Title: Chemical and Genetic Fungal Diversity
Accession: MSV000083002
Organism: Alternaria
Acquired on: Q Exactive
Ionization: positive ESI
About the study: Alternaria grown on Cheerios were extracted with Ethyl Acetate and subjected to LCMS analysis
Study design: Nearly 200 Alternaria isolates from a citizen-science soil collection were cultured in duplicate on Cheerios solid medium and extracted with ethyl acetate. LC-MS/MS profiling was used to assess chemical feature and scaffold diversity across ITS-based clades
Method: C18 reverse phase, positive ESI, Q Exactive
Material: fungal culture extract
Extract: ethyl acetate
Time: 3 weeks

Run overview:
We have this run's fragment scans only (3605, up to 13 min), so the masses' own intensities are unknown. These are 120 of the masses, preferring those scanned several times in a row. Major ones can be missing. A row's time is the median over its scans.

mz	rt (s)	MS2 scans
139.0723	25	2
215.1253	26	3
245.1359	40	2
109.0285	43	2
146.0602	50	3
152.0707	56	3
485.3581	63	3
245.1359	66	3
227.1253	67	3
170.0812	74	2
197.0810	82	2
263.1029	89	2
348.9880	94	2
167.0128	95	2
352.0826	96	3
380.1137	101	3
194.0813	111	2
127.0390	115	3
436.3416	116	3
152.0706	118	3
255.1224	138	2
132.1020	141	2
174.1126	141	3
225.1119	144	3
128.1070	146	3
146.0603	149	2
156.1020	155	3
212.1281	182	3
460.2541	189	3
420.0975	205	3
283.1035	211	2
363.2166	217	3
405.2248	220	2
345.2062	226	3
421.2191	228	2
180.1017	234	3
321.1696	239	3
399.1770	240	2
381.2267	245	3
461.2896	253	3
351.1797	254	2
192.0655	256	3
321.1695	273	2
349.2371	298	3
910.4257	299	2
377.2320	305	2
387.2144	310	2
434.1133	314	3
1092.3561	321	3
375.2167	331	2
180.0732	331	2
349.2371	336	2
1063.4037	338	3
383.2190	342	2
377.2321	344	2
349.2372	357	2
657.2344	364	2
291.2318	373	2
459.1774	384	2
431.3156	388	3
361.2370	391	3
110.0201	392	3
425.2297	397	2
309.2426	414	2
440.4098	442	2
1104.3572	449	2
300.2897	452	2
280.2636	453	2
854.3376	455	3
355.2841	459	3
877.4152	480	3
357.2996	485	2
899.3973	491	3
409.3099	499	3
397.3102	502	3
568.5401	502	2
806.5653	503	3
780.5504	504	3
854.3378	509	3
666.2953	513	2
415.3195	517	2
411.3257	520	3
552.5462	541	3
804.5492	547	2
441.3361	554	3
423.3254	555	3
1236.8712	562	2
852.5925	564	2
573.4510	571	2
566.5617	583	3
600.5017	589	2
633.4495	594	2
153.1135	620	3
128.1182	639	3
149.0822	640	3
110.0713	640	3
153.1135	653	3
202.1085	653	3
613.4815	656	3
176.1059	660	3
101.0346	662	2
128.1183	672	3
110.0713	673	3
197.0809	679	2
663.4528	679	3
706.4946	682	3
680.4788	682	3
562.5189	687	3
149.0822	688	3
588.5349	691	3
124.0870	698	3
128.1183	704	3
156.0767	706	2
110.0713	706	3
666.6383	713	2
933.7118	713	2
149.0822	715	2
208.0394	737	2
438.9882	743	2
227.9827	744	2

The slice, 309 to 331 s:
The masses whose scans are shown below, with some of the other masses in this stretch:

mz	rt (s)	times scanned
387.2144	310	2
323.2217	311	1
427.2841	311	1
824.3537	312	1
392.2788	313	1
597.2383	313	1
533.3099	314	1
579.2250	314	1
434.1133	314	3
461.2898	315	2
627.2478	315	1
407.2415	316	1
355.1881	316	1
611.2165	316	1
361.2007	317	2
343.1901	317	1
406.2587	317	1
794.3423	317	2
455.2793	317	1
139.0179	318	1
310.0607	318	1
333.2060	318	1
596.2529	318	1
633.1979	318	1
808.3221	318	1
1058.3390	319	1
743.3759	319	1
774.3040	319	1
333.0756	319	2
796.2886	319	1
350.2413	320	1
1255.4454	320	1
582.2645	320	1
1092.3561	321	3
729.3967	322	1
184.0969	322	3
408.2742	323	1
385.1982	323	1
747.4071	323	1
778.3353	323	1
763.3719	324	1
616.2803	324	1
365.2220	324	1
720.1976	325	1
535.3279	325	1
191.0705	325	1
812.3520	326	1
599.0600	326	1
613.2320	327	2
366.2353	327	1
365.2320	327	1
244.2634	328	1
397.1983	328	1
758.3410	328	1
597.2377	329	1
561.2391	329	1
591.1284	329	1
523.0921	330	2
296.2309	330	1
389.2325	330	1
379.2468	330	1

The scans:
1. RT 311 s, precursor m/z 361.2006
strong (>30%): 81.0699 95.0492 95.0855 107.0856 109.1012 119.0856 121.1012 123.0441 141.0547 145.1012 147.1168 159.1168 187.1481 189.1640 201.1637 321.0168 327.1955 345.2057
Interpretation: Ion formula C21H29O5+; adduct and structure open. Confidence 1.00.
Fragment ions: m/z 81.0699 C6H9+ | m/z 95.0492 C6H7O+ | m/z 95.0855 C7H11+ | m/z 107.0856 C8H11+ | m/z 109.1012 C8H13+ | m/z 119.0856 C9H11+ | m/z 123.0441 C7H7O2+ | m/z 141.0547 C7H9O3+ | m/z 145.1012 C11H13+ | m/z 147.1168 C11H15+ | m/z 159.1168 C12H15+ | m/z 187.1481 C14H19+ | m/z 189.1640 C14H21+ | m/z 201.1637 C15H21+

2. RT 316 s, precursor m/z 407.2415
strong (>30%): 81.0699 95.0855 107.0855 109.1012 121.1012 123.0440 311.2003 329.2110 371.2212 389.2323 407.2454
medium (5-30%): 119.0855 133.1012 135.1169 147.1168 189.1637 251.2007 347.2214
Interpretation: Precursor loses 2 H2O to 371.2212, C2H4O2 to 347.2214. Candidate ion formulas, none certain: C23H35O6+, score 0.88. Under C23H35O6+: fragment formulas: 389.2323 C23H33O5+, 371.2212 C23H31O4+, 347.2214 C21H31O4+, 329.2110 C21H29O3+, 311.2003 C21H27O2+, 251.2007 C16H27O2+, 189.1637 C14H21+, 147.1168 C11H15+, 135.1169 C10H15+, 133.1012 C10H13+, 123.0440 C7H7O2+, 119.0855 C9H11+, 109.1012 C8H13+, 107.0855 C8H11+, 95.0855 C7H11+, 81.0699 C6H9+. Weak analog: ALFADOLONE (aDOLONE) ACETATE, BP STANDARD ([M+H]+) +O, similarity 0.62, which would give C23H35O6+.

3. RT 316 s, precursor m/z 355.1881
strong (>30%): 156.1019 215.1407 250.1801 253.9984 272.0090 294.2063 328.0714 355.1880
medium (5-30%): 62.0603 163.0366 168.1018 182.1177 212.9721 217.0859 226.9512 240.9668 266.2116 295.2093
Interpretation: Ion C20H28NaO4+, likely [M+Na]+ of C20H28O4; structure open. Some main peaks are unassigned, so the spectrum may be mixed.

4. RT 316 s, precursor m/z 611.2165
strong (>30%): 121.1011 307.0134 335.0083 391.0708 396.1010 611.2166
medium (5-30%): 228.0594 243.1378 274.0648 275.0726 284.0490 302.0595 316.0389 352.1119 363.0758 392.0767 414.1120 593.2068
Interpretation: Precursor loses H2O to 593.2068. Candidate ion formulas, none certain: C30H35N4O8S+, score 0.31.

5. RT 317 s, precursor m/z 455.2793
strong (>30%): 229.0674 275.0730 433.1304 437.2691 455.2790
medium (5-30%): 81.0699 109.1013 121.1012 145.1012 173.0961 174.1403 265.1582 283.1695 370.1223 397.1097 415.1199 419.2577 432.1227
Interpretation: Ion formula probably C28H39O5+. Confidence 0.76.
Fragment ions: m/z 81.0699 C6H9+ | m/z 109.1013 C8H13+ | m/z 145.1012 C11H13+ | m/z 173.0961 C12H13O+ | m/z 174.1403 C13H18+• | m/z 265.1582 C19H21O+ | m/z 283.1695 C19H23O2+ | m/z 419.2577 C28H35O3+ (loss of 2 H2O) | m/z 437.2691 C28H37O4+ (loss of H2O) | m/z 455.2790 C28H39O5+ (precursor)

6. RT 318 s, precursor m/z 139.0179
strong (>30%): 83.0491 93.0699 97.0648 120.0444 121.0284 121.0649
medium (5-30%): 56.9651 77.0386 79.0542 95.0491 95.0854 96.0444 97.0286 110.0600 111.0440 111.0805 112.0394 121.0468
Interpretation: Probably not a sample metabolite as such: calcium adduct ion, CaC4H7N2O+. This scan alone may not settle the call. Confidence 0.77.

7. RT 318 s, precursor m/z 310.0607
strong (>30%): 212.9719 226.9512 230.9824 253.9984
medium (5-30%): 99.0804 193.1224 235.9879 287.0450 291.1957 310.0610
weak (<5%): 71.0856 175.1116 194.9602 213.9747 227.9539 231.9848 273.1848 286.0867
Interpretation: Likely inorganic or metal-containing ion. Confidence 0.80.

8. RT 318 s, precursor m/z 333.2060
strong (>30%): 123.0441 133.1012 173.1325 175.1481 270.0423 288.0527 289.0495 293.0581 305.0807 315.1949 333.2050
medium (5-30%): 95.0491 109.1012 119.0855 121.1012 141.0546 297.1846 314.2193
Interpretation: Comes out with scan 3, and the two masses fit one molecule, C20H28O4, as [M+Na]+ there and [M+H]+ here. That would make the ion C20H29O4+.
Fragment ions: m/z 95.0491 C6H7O+ | m/z 109.1012 C8H13+ | m/z 119.0855 C9H11+ | m/z 123.0441 C7H7O2+ | m/z 133.1012 C10H13+ | m/z 141.0546 C7H9O3+ | m/z 173.1325 C13H17+ | m/z 175.1481 C13H19+ | m/z 297.1846 C20H25O2+ (loss of 2 H2O) | m/z 315.1949 C20H27O3+ (loss of H2O) | m/z 333.2050 C20H29O4+ (precursor)

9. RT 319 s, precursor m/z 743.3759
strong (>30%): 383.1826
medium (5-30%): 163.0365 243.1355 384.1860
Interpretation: Ion formula probably C42H56NaO10+. Confidence 0.87. Class: Naphthopyrans.
Fragment ions: m/z 163.0365 C7H8NaO3+ | m/z 243.1355 C14H20NaO2+ | m/z 383.1826 C21H28NaO5+

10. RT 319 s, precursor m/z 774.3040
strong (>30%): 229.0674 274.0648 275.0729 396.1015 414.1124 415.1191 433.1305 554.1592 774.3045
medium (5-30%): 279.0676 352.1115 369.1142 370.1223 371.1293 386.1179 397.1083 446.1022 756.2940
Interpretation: Precursor loses H2O to 756.2940.

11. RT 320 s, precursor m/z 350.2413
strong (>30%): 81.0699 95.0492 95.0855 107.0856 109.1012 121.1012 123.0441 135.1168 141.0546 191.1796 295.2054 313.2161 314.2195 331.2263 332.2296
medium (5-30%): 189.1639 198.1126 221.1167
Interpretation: Precursor loses 2 H2O to 314.2195. Small ions: 141.0546 C7H9O3+, 135.1168 C10H15+, 123.0441 C7H7O2+, 109.1012 C8H13+, 107.0856 C8H11+, 95.0855 C7H11+, 95.0492 C6H7O+, 81.0699 C6H9+.

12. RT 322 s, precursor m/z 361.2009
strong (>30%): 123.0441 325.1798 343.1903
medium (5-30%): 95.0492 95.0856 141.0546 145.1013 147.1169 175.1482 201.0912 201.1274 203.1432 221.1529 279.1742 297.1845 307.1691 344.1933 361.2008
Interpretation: Ion formula C21H29O5+; adduct and structure open. Confidence 1.00. Class: Prenol lipids.
Fragment ions: m/z 95.0492 C6H7O+ | m/z 95.0856 C7H11+ | m/z 123.0441 C7H7O2+ | m/z 141.0546 C7H9O3+ | m/z 145.1013 C11H13+ | m/z 147.1169 C11H15+ | m/z 175.1482 C13H19+ | m/z 201.0912 C13H13O2+ | m/z 201.1274 C14H17O+ | m/z 203.1432 C14H19O+ | m/z 221.1529 C14H21O2+ | m/z 279.1742 C20H23O+ | m/z 297.1845 C20H25O2+ (loss of CH2O2 + H2O) | m/z 307.1691 C21H23O2+ (loss of 3 H2O) | m/z 325.1798 C21H25O3+ (loss of 2 H2O) | m/z 343.1903 C21H27O4+ (loss of H2O) | m/z 361.2008 C21H29O5+ (precursor)

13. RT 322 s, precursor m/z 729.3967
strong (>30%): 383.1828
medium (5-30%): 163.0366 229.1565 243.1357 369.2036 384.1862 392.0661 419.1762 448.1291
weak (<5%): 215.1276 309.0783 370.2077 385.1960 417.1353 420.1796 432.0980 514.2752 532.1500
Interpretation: Ion formula probably C42H58NaO9+. This ion alone may not settle the call. Confidence 0.90.
Fragment ions: m/z 163.0366 C7H8NaO3+ | m/z 229.1565 C14H22NaO+ | m/z 243.1357 C14H20NaO2+ | m/z 369.2036 C21H30NaO4+ | m/z 383.1828 C21H28NaO5+

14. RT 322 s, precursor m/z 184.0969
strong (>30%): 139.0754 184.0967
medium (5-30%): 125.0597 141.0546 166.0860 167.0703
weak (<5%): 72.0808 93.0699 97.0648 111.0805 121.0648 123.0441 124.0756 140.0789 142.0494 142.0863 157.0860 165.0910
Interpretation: Ion C9H14NO3+, likely [M+H]+ of C9H13NO3; structure open. Confidence 0.91.
Ranked candidates for C9H13NO3 [M+H]+: 3-Aipta, CC(=O)C1=C(O)C(C(C)C)NC1=O (0.15) | other (0.85)
Fragment ions: m/z 72.0808 C4H10N+ | m/z 93.0699 C7H9+ (loss of C2H5NO3) | m/z 97.0648 C6H9O+ (loss of C3H5NO2) | m/z 111.0805 C7H11O+ (loss of C2H3NO2) | m/z 121.0648 C8H9O+ (loss of CH5NO2) | m/z 123.0441 C7H7O2+ (loss of C2H7NO) | m/z 124.0756 C7H10NO+ (loss of C2H4O2) | m/z 125.0597 C7H9O2+ (loss of C2H5NO) | m/z 139.0754 C8H11O2+ (loss of CH3NO) | m/z 141.0546 C7H9O3+ (loss of C2H5N) | m/z 142.0494 C6H8NO3+ (loss of C3H6) | m/z 142.0863 C7H12NO2+ (loss of C2H2O) | m/z 157.0860 C8H13O3+ (loss of HCN) | m/z 166.0860 C9H12NO2+ (loss of H2O) | m/z 167.0703 C9H11O3+ (loss of NH3) | m/z 184.0967 C9H14NO3+ (precursor)

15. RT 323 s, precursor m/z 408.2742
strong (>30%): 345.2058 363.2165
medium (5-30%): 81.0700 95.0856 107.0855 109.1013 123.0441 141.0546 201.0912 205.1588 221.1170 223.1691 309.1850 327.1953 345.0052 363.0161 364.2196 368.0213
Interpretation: Ion formula probably C23H38NO5+. Confidence 0.57.
Fragment ions: m/z 81.0700 C6H9+ | m/z 95.0856 C7H11+ | m/z 107.0855 C8H11+ | m/z 109.1013 C8H13+ | m/z 123.0441 C7H7O2+ | m/z 141.0546 C7H9O3+ | m/z 201.0912 C13H13O2+ | m/z 205.1588 C14H21O+ | m/z 221.1170 C13H17O3+ | m/z 223.1691 C14H23O2+ | m/z 309.1850 C21H25O2+ | m/z 327.1953 C21H27O3+ | m/z 345.2058 C21H29O4+ | m/z 363.2165 C21H31O5+ (loss of C2H7N)

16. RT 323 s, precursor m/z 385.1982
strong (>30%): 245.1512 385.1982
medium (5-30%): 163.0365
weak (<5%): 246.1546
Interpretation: Ion C21H30NaO5+, likely [M+Na]+ of C21H30O5; structure open. Confidence 0.72.
Ranked candidates for C21H30O5 [M+Na]+: Talarolutin A, CC1CC(=O)C2=C(O1)OC1(C)CCC3C(C)(C)C(O)CC(=O)C3(C)C1C2 (0.06) | CC1CC(=O)C2=C(O1)OC1(C)CCC3(O)C(C)(C)CCC(=O)C3(C)C1C2 (0.04) | other (0.90)
Fragment ions: m/z 163.0365 C7H8NaO3+ | m/z 245.1512 C14H22NaO2+ | m/z 385.1982 C21H30NaO5+ (precursor)

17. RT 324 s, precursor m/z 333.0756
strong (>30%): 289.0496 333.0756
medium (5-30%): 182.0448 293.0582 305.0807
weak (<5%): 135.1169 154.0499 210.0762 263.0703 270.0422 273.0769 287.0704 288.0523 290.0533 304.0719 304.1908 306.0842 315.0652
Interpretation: Ion C20H13O5+, likely [M+H]+ of C20H12O5; structure open. Confidence 0.74.
Ranked candidates for C20H12O5 [M+H]+: O=C1CCC(O)=c2c1c(O)cc1c3ccc(O)c4c3-c(ccc4=O)c21 (0.22) | 1,4,9-trihydroxy-1,2-dihydroperylene-3,10-dione, O=c1ccc2c3c(c4ccc(O)c5c(=O)ccc2c45)C(O)CC(O)=c13 (0.11) | other (0.67)
Fragment ions: m/z 263.0703 C17H11O3+ (loss of C3H2O2) | m/z 287.0704 C19H11O3+ (loss of CH2O2) | m/z 305.0807 C19H13O4+ (loss of CO) | m/z 315.0652 C20H11O4+ (loss of H2O) | m/z 333.0756 C20H13O5+ (precursor)

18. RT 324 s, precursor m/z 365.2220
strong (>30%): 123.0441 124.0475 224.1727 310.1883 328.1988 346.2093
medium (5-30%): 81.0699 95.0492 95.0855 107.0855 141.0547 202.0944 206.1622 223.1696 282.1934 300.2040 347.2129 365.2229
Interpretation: Small ions: 141.0547 C7H9O3+, 123.0441 C7H7O2+, 107.0855 C8H11+, 95.0855 C7H11+, 95.0492 C6H7O+, 81.0699 C6H9+.

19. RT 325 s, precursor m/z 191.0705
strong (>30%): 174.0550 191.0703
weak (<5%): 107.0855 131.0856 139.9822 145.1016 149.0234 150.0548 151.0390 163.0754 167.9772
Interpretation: Ion formula C11H11O3+; adduct and structure open. This scan alone may not settle the call.

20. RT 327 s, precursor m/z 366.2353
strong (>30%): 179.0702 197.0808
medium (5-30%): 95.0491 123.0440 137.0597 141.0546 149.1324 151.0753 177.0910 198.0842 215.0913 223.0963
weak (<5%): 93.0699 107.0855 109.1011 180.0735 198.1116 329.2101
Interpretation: Ion C21H33O5+, likely [M+H]+ of C21H32O5; structure open. The selected precursor is its M+1 isotope peak. Confidence 0.90.

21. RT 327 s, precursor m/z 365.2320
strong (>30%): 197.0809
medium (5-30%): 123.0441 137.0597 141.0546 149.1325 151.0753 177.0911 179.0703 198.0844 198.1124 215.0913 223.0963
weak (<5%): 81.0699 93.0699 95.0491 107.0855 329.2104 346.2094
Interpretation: Ion C21H33O5+, likely [M+H]+ of C21H32O5; structure open. Confidence 0.97.
Ranked candidates for C21H32O5 [M+H]+: CC(C)=CCCC(C)=CC1CC(C)(O)C(CC2=C(O)CCC(O)C2=O)O1 (0.22) | other (0.78)
Fragment ions: m/z 95.0491 C6H7O+ | m/z 107.0855 C8H11+ | m/z 123.0441 C7H7O2+ | m/z 137.0597 C8H9O2+ | m/z 141.0546 C7H9O3+ | m/z 149.1325 C11H17+ | m/z 151.0753 C9H11O2+ | m/z 177.0911 C11H13O2+ | m/z 179.0703 C10H11O3+ | m/z 197.0809 C10H13O4+ | m/z 215.0913 C10H15O5+ | m/z 223.0963 C12H15O4+

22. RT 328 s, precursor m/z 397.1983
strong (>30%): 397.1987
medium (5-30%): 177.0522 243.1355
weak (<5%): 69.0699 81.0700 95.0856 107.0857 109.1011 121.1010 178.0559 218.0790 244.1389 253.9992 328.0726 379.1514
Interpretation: Ion C22H30NaO5+, likely [M+Na]+ of C22H30O5; structure open. Confidence 0.88.
Fragment ions: m/z 81.0700 C6H9+ | m/z 177.0522 C8H10NaO3+ | m/z 243.1355 C14H20NaO2+ | m/z 397.1987 C22H30NaO5+ (precursor)

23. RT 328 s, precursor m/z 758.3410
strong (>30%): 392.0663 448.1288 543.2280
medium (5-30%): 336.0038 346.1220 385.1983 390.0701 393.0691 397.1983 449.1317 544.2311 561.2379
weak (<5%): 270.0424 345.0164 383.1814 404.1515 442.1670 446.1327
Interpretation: Candidate ion formulas, none certain: C43H49N3NaO8+, score 0.08.

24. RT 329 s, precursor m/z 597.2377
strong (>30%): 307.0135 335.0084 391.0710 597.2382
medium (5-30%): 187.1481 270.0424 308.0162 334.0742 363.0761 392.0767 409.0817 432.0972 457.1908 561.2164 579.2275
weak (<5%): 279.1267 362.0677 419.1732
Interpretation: Precursor loses H2O to 579.2275. Candidate ion formulas, none certain: C30H37N4O7S+, score 0.19.

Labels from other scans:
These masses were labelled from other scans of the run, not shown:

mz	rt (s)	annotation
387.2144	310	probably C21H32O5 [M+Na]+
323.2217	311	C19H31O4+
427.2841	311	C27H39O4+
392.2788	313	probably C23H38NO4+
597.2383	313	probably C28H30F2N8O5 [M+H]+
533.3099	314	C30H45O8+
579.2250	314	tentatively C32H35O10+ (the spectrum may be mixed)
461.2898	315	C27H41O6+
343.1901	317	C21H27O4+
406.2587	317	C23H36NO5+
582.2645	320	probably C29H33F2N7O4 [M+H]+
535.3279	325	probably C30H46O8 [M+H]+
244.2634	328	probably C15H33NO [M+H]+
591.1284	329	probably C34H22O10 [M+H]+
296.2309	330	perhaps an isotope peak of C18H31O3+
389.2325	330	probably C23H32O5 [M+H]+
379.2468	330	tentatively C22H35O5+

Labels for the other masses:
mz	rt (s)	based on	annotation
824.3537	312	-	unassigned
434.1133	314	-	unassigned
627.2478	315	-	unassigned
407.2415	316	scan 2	unassigned
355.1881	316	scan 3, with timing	probably [M+Na]+ of the molecule that gives 333.2060 (C20H28O4)
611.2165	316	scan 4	unassigned
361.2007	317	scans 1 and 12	C21H29O5+
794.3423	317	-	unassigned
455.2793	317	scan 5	tentatively C28H39O5+
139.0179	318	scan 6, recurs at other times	probably a calcium adduct ion (perhaps background, or a peak's tail)
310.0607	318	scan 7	probably an inorganic or metal-containing ion
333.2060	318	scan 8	probably C20H28O4 [M+H]+
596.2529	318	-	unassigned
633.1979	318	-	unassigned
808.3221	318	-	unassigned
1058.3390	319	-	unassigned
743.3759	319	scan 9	tentatively C42H56NaO10+
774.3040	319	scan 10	unassigned
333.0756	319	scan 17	probably C20H12O5 [M+H]+
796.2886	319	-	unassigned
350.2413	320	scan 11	unassigned
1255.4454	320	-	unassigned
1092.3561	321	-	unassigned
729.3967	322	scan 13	tentatively C42H58NaO9+
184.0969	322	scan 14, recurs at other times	probably C9H13NO3 [M+H]+ (perhaps background, or a peak's tail)
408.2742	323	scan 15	tentatively C23H38NO5+
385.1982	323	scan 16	probably C21H30O5 [M+Na]+
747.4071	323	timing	probably [2M+Na]+ of the molecule that gives 385.1982 (C21H30O5)
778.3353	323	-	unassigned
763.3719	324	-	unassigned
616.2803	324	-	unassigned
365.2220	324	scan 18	unassigned
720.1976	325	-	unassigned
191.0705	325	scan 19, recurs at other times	probably C11H11O3+ (perhaps background, or a peak's tail)
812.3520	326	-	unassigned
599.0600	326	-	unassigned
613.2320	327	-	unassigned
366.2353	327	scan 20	perhaps an isotope peak of C21H33O5+
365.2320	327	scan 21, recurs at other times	probably C21H32O5 [M+H]+ (perhaps background, or a peak's tail)
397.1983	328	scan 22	probably C22H30O5 [M+Na]+
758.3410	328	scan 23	unassigned
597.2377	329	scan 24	unassigned
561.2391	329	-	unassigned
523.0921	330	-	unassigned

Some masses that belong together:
- At 318 s, 2 masses probably come from one molecule, C20H28O4: 333.2060 [M+H]+ and 355.1881 [M+Na]+.
- At 323 s, 2 masses probably come from one molecule, C21H30O5: 385.1982 [M+Na]+ and 747.4071 [2M+Na]+.